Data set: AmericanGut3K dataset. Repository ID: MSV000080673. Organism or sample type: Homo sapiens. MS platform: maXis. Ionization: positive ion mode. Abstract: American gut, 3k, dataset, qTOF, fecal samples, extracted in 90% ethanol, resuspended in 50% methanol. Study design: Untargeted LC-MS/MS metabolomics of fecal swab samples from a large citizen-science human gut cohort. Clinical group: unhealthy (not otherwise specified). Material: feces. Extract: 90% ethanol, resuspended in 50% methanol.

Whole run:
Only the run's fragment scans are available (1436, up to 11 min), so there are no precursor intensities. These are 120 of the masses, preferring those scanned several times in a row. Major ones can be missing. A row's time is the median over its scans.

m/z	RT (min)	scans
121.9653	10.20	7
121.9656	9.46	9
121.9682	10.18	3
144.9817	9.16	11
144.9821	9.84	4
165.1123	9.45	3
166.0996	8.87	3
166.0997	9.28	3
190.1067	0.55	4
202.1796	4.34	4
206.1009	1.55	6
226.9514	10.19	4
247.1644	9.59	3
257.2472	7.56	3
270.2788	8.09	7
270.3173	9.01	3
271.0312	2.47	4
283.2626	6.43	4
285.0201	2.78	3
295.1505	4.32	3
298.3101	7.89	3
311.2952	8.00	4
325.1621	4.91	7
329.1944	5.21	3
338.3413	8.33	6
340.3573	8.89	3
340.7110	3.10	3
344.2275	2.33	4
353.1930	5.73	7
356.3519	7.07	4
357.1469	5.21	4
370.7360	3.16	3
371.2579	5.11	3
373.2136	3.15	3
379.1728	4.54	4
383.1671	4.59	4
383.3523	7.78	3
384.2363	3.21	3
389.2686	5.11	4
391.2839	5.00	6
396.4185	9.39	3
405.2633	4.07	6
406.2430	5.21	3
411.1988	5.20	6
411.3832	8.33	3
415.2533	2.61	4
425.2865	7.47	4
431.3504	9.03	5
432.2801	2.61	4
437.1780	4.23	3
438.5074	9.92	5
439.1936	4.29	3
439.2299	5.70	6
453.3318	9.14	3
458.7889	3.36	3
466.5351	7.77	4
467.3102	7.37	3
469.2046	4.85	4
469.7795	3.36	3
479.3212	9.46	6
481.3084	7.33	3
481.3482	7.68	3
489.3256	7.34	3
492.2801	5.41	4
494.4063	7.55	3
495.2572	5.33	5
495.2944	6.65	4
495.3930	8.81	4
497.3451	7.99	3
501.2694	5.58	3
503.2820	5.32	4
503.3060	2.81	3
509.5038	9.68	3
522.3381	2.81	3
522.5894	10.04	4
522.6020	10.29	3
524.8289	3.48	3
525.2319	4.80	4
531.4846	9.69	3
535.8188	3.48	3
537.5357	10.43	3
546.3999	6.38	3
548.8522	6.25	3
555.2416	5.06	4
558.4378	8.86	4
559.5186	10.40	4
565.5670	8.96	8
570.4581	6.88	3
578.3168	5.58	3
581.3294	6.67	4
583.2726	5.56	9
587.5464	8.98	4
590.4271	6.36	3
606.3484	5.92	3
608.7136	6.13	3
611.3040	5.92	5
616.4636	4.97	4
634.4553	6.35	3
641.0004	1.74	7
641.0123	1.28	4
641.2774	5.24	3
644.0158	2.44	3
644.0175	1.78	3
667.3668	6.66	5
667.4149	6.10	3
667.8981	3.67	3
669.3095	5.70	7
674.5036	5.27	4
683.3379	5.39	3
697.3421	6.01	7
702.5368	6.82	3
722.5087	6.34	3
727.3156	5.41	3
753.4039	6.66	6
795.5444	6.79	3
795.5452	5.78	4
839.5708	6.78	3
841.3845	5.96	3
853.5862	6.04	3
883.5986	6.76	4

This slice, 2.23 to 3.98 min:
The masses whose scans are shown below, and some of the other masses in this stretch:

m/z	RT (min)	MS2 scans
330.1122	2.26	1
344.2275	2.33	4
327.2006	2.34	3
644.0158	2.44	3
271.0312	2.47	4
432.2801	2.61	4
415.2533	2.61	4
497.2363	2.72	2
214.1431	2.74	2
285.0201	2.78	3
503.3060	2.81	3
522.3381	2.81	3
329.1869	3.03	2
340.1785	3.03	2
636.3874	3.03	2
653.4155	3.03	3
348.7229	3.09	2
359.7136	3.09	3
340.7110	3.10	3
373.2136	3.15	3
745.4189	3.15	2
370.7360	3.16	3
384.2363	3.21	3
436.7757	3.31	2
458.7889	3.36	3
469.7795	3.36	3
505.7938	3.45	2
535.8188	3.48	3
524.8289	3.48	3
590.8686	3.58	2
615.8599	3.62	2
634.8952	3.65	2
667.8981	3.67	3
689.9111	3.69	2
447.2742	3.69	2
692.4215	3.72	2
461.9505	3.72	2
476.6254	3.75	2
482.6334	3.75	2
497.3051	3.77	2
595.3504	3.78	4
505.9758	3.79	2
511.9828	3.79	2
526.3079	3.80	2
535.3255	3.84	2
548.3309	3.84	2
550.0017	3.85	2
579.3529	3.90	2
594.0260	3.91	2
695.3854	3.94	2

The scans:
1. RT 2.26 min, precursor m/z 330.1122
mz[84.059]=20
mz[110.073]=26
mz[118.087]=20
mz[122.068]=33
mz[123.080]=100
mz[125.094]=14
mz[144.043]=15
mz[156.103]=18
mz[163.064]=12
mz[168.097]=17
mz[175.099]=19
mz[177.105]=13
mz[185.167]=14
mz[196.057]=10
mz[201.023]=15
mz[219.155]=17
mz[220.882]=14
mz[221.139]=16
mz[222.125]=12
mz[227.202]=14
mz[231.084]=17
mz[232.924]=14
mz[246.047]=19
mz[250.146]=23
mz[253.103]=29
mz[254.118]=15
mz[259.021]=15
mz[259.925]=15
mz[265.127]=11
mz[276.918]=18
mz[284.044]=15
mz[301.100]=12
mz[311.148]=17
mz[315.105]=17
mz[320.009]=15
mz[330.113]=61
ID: Neutral losses: HPO3 to 250.146. By mass alone: 123.080 C8H11O+, 118.087 C5H12NO2+. Formula: undetermined. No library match.

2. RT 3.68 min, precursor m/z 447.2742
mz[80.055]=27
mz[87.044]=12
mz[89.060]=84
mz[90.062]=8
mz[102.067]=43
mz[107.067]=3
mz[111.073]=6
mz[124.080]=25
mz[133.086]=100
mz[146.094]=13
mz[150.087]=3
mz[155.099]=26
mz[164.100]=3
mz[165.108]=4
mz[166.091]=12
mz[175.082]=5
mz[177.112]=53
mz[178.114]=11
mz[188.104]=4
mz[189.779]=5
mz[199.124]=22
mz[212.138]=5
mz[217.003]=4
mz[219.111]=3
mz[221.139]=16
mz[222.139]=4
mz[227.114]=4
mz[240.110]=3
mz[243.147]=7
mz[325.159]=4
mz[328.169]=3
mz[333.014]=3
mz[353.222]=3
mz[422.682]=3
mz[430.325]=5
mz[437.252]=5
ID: Ion formula probably C26H39O6+. This scan alone may not settle the call. (p = 0.80).
Peak formulas, by exact mass: 87.044: C4H7O2+

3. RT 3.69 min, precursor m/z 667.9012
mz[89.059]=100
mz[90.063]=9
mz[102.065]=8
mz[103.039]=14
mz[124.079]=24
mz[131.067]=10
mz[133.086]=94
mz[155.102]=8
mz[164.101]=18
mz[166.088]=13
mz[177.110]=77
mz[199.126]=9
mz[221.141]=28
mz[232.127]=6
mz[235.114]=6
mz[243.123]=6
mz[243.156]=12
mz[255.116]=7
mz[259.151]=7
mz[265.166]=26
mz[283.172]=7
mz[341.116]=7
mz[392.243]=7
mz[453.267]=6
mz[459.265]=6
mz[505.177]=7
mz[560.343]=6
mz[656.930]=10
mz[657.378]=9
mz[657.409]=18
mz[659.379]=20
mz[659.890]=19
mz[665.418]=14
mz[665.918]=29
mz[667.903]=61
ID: By mass alone: 133.086 C6H13O3+, 103.039 C4H7O3+, 102.065 C3H8N3O+, 89.059 C4H9O2+. Possible markers: 133.086 (polyethylene glycol unit), 89.059 (polyethylene glycol unit). Formula: undetermined. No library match.

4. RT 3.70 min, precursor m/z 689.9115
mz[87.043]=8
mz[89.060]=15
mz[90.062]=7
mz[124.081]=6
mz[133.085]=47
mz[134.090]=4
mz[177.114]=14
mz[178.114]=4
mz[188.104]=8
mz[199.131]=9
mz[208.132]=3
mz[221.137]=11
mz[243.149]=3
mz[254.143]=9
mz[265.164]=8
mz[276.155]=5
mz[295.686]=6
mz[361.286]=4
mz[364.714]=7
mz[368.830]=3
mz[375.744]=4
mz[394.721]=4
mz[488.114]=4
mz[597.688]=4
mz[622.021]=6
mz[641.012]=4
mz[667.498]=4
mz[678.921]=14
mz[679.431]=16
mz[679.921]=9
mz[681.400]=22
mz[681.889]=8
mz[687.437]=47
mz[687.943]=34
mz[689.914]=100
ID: By mass alone: 89.060 C4H9O2+, 87.043 C4H7O2+. Possible markers: 89.060 (polyethylene glycol unit). Formula: undetermined. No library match.

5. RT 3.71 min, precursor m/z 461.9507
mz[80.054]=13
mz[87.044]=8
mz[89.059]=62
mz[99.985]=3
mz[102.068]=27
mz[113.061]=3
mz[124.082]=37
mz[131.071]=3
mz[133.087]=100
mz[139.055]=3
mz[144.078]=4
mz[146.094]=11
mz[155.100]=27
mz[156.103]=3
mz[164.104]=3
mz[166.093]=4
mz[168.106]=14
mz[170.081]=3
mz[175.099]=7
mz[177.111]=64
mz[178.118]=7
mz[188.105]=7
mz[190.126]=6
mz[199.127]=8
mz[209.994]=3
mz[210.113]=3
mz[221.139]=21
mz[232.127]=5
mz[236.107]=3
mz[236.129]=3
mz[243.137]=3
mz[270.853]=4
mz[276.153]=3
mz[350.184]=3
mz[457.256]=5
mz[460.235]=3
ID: By mass alone: 133.087 C6H13O3+, 89.059 C4H9O2+, 87.044 C4H7O2+. Possible markers: 133.087 (polyethylene glycol unit), 89.059 (polyethylene glycol unit). Formula: undetermined. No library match.

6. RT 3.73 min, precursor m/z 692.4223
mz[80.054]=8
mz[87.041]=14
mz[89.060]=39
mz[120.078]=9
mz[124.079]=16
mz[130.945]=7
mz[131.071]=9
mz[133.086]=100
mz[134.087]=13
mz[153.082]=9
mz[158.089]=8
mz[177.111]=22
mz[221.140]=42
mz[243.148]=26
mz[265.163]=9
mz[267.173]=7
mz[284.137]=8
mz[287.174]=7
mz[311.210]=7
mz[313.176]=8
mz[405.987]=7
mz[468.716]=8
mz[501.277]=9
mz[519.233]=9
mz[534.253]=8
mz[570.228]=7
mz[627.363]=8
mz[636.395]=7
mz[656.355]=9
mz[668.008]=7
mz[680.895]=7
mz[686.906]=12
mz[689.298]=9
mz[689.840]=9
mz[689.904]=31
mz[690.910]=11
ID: Ion formula probably C34H62NO13+. (p = 0.80).
Peak formulas, by exact mass: 636.395: C31H58NO12+ loss of C3H4O | 534.253: C24H40NO12+ | 267.173: C19H23O+ | 265.163: C12H25O6+ | 221.140: C13H19NO2+• | 177.111: C8H17O4+ | 133.086: C6H13O3+ | 89.060: C4H9O2+

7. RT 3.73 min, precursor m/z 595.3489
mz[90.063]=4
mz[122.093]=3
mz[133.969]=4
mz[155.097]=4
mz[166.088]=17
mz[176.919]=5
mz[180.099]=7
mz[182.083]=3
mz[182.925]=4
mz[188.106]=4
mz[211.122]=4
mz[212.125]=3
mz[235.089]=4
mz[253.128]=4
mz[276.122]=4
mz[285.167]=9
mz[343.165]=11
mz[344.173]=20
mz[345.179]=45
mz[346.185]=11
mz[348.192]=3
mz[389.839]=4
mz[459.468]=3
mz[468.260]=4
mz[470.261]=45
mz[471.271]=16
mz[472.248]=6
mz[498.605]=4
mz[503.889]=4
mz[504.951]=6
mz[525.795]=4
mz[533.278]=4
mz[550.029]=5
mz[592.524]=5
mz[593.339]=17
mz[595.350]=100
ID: Ion formula probably C33H47N4O6+. This scan alone may not settle the call. (p = 0.74).
Peak formulas, by exact mass: 595.350: C33H47N4O6+ precursor | 533.278: C30H37N4O5+ | 472.248: C30H34NO4+ | 471.271: C28H39O6+ | 470.261: C26H36N3O5+ | 346.185: C14H26N4O6+• | 345.179: C19H25N2O4+ | 344.173: C22H22N3O+ | 343.165: C19H23N2O4+ | 285.167: C13H23N3O4+• | 276.122: C15H18NO4+ | 253.128: C11H17N4O3+ | 211.122: C14H15N2+ | 188.106: C12H14NO+ | 122.093: C3H12N3O2+

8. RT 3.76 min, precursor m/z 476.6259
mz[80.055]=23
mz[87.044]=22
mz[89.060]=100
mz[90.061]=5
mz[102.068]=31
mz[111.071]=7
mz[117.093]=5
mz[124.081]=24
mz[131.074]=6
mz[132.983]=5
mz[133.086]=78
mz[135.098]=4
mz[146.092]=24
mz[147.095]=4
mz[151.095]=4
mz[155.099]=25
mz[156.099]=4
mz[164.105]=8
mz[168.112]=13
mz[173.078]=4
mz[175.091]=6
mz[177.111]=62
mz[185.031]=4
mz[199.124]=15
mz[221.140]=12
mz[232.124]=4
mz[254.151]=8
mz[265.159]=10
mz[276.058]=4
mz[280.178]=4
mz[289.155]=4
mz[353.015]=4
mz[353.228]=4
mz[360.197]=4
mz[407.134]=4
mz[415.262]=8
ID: By mass alone: 168.112 C8H14N3O+, 133.086 C6H13O3+, 89.060 C4H9O2+, 87.044 C4H7O2+. Possible markers: 133.086 (polyethylene glycol unit), 89.060 (polyethylene glycol unit). Formula: undetermined. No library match.

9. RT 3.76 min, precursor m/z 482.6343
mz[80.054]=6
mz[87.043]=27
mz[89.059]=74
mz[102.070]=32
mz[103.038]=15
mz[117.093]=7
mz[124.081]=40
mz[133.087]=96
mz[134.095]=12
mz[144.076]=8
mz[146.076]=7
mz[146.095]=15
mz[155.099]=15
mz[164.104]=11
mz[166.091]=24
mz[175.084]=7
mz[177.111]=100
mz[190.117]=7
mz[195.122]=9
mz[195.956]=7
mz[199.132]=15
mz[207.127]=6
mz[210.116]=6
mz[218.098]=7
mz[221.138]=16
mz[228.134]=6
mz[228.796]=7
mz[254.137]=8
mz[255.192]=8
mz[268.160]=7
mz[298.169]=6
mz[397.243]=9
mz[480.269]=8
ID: By mass alone: 144.076 C5H10N3O2+, 134.095 C9H12N+, 103.038 C4H7O3+, 89.059 C4H9O2+, 87.043 C4H7O2+. Possible markers: 89.059 (polyethylene glycol unit). Formula: undetermined. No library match.

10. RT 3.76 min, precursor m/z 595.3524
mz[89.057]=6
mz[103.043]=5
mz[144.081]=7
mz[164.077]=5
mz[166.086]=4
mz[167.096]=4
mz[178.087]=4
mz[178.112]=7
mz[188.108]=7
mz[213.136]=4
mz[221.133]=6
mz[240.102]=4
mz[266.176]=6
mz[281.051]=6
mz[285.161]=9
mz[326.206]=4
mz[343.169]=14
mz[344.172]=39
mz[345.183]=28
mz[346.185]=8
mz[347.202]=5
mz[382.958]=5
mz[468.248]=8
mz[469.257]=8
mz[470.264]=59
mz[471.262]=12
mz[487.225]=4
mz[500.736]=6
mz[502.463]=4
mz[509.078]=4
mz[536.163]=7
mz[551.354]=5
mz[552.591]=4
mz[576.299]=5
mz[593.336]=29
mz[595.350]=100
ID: Ion formula probably C33H47N4O6+. This scan alone may not settle the call. (p = 0.64).
Peak formulas, by exact mass: 595.350: C33H47N4O6+ precursor | 551.354: C32H47N4O4+ loss of CO2 | 471.262: C30H35N2O3+ | 470.264: C26H36N3O5+ | 469.257: C28H37O6+ | 468.248: C26H34N3O5+ | 345.183: C24H25O2+ | 344.172: C19H24N2O4+• | 343.169: C24H23O2+ | 326.206: C16H28N3O4+ | 285.161: C17H21N2O2+ | 281.051: C10H9N4O6+ | 266.176: C15H24NO3+ | 240.102: C15H14NO2+ | 221.133: C17H17+ | 178.087: C10H12NO2+ | 166.086: C9H12NO2+ | 144.081: C10H10N+

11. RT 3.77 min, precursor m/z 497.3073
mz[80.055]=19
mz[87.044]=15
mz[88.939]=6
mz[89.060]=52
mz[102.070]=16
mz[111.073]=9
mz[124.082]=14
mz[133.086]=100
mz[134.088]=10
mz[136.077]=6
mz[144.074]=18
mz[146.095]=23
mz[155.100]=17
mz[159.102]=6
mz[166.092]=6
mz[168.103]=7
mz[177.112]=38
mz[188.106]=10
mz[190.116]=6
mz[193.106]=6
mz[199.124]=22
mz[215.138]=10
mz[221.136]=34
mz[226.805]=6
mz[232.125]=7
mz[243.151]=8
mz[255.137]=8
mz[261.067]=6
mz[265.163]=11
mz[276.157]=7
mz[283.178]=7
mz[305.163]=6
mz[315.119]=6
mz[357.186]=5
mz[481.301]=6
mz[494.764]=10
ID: Ion formula probably C27H45O8+. This scan alone may not settle the call. (p = 0.66).
Peak formulas, by exact mass: 265.163: C12H25O6+ | 255.137: C17H19O2+ | 193.106: C8H17O5+ | 159.102: C8H15O3+ | 87.044: C4H7O2+

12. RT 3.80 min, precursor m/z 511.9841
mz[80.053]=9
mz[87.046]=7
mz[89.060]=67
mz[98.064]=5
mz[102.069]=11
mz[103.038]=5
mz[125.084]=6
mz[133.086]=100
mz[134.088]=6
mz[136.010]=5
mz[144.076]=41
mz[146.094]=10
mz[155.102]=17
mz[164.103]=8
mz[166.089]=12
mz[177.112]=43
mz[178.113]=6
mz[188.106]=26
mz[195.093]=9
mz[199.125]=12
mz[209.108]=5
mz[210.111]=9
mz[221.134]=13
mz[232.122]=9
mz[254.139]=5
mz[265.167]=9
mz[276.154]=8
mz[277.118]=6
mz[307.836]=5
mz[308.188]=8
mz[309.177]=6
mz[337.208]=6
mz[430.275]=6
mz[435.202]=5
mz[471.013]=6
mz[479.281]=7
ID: By mass alone: 133.086 C6H13O3+, 103.038 C4H7O3+, 89.060 C4H9O2+. Possible markers: 133.086 (polyethylene glycol unit), 89.060 (polyethylene glycol unit). Formula: undetermined. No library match.

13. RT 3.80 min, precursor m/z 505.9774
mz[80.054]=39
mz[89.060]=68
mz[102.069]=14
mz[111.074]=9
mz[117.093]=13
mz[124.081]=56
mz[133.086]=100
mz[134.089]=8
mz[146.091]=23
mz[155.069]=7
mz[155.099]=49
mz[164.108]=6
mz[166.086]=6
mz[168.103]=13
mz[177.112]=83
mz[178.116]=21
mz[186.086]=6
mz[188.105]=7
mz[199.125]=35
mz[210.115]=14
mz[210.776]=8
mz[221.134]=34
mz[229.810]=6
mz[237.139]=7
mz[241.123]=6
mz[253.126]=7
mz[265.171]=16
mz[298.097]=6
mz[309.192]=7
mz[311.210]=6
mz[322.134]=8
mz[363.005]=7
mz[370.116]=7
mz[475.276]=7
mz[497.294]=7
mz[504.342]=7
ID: By mass alone: 164.108 C10H14NO+, 146.091 C5H12N3O2+, 133.086 C6H13O3+, 89.060 C4H9O2+. Possible markers: 133.086 (polyethylene glycol unit), 89.060 (polyethylene glycol unit). Formula: undetermined. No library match.

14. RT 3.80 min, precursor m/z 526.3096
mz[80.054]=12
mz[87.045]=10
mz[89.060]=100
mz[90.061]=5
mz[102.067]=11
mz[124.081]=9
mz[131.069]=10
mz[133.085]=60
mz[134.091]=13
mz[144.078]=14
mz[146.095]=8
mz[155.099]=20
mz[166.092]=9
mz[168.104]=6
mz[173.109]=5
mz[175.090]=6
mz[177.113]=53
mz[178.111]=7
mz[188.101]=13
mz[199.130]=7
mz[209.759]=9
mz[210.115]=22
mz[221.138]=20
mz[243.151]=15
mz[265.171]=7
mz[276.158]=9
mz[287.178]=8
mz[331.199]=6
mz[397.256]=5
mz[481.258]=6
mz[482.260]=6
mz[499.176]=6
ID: By mass alone: 89.060 C4H9O2+, 87.045 C4H7O2+. Possible markers: 89.060 (polyethylene glycol unit). Formula: undetermined. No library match.

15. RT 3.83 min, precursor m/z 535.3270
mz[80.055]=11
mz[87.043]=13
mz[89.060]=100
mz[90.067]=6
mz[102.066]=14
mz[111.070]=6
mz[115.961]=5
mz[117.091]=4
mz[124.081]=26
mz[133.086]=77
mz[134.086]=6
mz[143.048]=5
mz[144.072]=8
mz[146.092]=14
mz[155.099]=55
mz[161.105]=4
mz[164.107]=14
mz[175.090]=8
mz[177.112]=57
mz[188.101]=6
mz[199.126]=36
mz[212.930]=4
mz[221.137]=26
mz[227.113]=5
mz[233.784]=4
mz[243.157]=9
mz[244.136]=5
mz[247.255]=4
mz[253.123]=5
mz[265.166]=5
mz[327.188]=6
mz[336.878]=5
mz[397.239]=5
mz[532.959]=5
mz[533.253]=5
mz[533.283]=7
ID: Ion formula probably C30H47O8+. This scan alone may not settle the call. (p = 0.79).
Peak formulas, by exact mass: 253.123: C17H17O2+ | 227.113: C8H19O7+ | 143.048: C10H7O+ | 117.091: C6H13O2+ | 87.043: C4H7O2+

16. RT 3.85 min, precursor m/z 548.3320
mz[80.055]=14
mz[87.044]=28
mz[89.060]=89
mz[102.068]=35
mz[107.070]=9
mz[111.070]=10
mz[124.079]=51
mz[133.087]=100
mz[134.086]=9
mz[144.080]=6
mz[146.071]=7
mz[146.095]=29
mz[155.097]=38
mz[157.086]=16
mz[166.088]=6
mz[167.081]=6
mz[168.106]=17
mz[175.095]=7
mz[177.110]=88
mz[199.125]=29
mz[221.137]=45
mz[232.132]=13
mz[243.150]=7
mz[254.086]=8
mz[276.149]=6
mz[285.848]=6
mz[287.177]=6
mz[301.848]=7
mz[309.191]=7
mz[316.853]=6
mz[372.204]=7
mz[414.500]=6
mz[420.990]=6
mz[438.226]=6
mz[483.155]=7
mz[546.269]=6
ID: By mass alone: 157.086 C8H13O3+, 146.071 C8H8N3+, 144.080 C10H10N+, 107.070 C4H11O3+, 89.060 C4H9O2+, 87.044 C4H7O2+. Possible markers: 89.060 (polyethylene glycol unit). Formula: undetermined. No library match.

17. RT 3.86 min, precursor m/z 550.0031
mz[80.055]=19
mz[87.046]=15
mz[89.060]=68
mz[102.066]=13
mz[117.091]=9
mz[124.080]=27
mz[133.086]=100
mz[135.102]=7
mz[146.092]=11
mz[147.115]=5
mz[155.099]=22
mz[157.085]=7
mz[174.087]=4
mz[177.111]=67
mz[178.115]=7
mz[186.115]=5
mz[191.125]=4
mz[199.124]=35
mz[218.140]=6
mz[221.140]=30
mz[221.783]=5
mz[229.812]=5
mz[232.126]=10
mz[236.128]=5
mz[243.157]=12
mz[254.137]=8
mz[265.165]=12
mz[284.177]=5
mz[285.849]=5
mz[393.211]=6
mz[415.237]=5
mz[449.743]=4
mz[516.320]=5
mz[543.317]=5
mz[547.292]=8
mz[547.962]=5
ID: By mass alone: 135.102 C6H15O3+, 133.086 C6H13O3+, 117.091 C6H13O2+, 89.060 C4H9O2+. Possible markers: 133.086 (polyethylene glycol unit), 89.060 (polyethylene glycol unit). Formula: undetermined. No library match.

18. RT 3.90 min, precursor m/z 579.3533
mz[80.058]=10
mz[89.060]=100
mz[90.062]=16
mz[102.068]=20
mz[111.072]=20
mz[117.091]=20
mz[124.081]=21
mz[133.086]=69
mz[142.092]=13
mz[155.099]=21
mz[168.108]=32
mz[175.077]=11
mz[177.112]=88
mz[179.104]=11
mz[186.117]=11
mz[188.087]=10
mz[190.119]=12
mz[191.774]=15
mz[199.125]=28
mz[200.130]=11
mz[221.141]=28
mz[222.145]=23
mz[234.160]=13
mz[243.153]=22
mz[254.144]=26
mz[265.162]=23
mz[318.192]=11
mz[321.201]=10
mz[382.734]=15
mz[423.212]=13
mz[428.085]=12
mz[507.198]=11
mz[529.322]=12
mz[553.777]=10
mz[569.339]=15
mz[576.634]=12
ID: Ion formula probably C32H51O9+. This scan alone may not settle the call. Some main peaks are unassigned, so the spectrum may be mixed.

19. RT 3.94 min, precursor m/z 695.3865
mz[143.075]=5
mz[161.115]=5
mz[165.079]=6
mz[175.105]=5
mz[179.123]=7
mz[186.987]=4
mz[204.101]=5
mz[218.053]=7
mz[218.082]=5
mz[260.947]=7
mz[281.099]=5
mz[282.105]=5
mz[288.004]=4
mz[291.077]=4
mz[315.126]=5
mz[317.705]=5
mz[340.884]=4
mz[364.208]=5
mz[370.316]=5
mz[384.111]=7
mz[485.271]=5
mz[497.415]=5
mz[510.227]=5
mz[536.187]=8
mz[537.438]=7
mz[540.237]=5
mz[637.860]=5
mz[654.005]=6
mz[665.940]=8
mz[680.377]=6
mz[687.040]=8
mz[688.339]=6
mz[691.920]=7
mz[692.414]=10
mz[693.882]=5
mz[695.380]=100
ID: Ion formula probably C31H60NaO15+. This ion alone may not settle the call.

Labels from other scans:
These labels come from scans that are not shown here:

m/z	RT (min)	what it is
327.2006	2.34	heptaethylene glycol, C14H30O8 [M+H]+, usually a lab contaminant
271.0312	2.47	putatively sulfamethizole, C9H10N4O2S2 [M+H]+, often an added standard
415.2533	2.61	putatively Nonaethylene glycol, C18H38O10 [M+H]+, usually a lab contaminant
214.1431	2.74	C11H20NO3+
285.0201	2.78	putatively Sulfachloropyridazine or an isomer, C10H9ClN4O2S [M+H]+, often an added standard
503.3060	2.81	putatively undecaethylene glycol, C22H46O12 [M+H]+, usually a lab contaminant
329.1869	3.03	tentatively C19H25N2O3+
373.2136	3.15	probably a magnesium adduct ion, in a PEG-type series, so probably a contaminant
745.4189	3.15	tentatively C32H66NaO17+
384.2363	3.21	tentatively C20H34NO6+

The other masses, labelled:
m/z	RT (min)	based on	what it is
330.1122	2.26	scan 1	no label
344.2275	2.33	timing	probably [M+NH4]+ of the molecule that gives 327.2006 (heptaethylene glycol), usually a lab contaminant
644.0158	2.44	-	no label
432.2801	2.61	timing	probably [M+NH4]+ of the molecule that gives 415.2533 (putatively Nonaethylene glycol), usually a lab contaminant
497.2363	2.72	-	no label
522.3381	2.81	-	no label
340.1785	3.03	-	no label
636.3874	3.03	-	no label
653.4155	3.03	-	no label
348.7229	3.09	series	likely a PEG-type polymer or detergent, in a series with steps of C2H4O
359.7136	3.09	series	likely a PEG-type polymer or detergent, in a series with steps of C2H4O
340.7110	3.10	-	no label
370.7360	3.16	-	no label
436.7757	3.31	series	likely a PEG-type polymer or detergent, in a series with steps of C2H4O
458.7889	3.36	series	likely a PEG-type polymer or detergent, in a series with steps of C2H4O
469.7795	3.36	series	likely a PEG-type polymer or detergent, in a series with steps of C2H4O
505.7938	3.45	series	likely a PEG-type polymer or detergent, in a series with steps of C2H4O
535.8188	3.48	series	likely a PEG-type polymer or detergent, in a series with steps of C2H4O
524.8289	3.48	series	likely a PEG-type polymer or detergent, in a series with steps of C2H4O
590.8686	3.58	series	likely a PEG-type polymer or detergent, in a series with steps of C2H4O
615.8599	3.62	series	likely a PEG-type polymer or detergent, in a series with steps of C2H4O
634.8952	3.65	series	likely a PEG-type polymer or detergent, in a series with steps of C2H4O
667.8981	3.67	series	likely a PEG-type polymer or detergent, in a series with steps of C2H4O
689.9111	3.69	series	likely a PEG-type polymer or detergent, in a series with steps of C2H4O
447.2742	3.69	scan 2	tentatively C26H39O6+, in a PEG-type series, so probably a contaminant
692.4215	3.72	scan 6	tentatively C34H62NO13+, in a PEG-type series, so probably a contaminant
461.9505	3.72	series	likely a PEG-type polymer or detergent, in a series with steps of C2H4O
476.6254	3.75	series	likely a PEG-type polymer or detergent, in a series with steps of C2H4O
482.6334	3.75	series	likely a PEG-type polymer or detergent, in a series with steps of C2H4O
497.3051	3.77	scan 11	tentatively C27H45O8+, in a PEG-type series, so probably a contaminant
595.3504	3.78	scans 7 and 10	tentatively C33H47N4O6+
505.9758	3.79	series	likely a PEG-type polymer or detergent, in a series with steps of C2H4O
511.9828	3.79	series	likely a PEG-type polymer or detergent, in a series with steps of C2H4O
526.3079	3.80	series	likely a PEG-type polymer or detergent, in a series with steps of C2H4O
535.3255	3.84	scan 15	tentatively C30H47O8+, in a PEG-type series, so probably a contaminant
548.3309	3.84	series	likely a PEG-type polymer or detergent, in a series with steps of C2H4O
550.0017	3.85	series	likely a PEG-type polymer or detergent, in a series with steps of C2H4O
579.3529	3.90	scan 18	tentatively C32H51O9+ (the spectrum may be mixed), in a PEG-type series, so probably a contaminant
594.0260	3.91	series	likely a PEG-type polymer or detergent, in a series with steps of C2H4O
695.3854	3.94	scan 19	tentatively C31H60NaO15+

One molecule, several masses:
- At 2.34 min, 2 masses probably come from one molecule, heptaethylene glycol (C14H30O8), usually a lab contaminant: 327.2006 [M+H]+ and 344.2275 [M+NH4]+.
- At 2.61 min, 2 masses probably come from one molecule, putatively Nonaethylene glycol (C18H38O10), usually a lab contaminant: 415.2533 [M+H]+ and 432.2801 [M+NH4]+.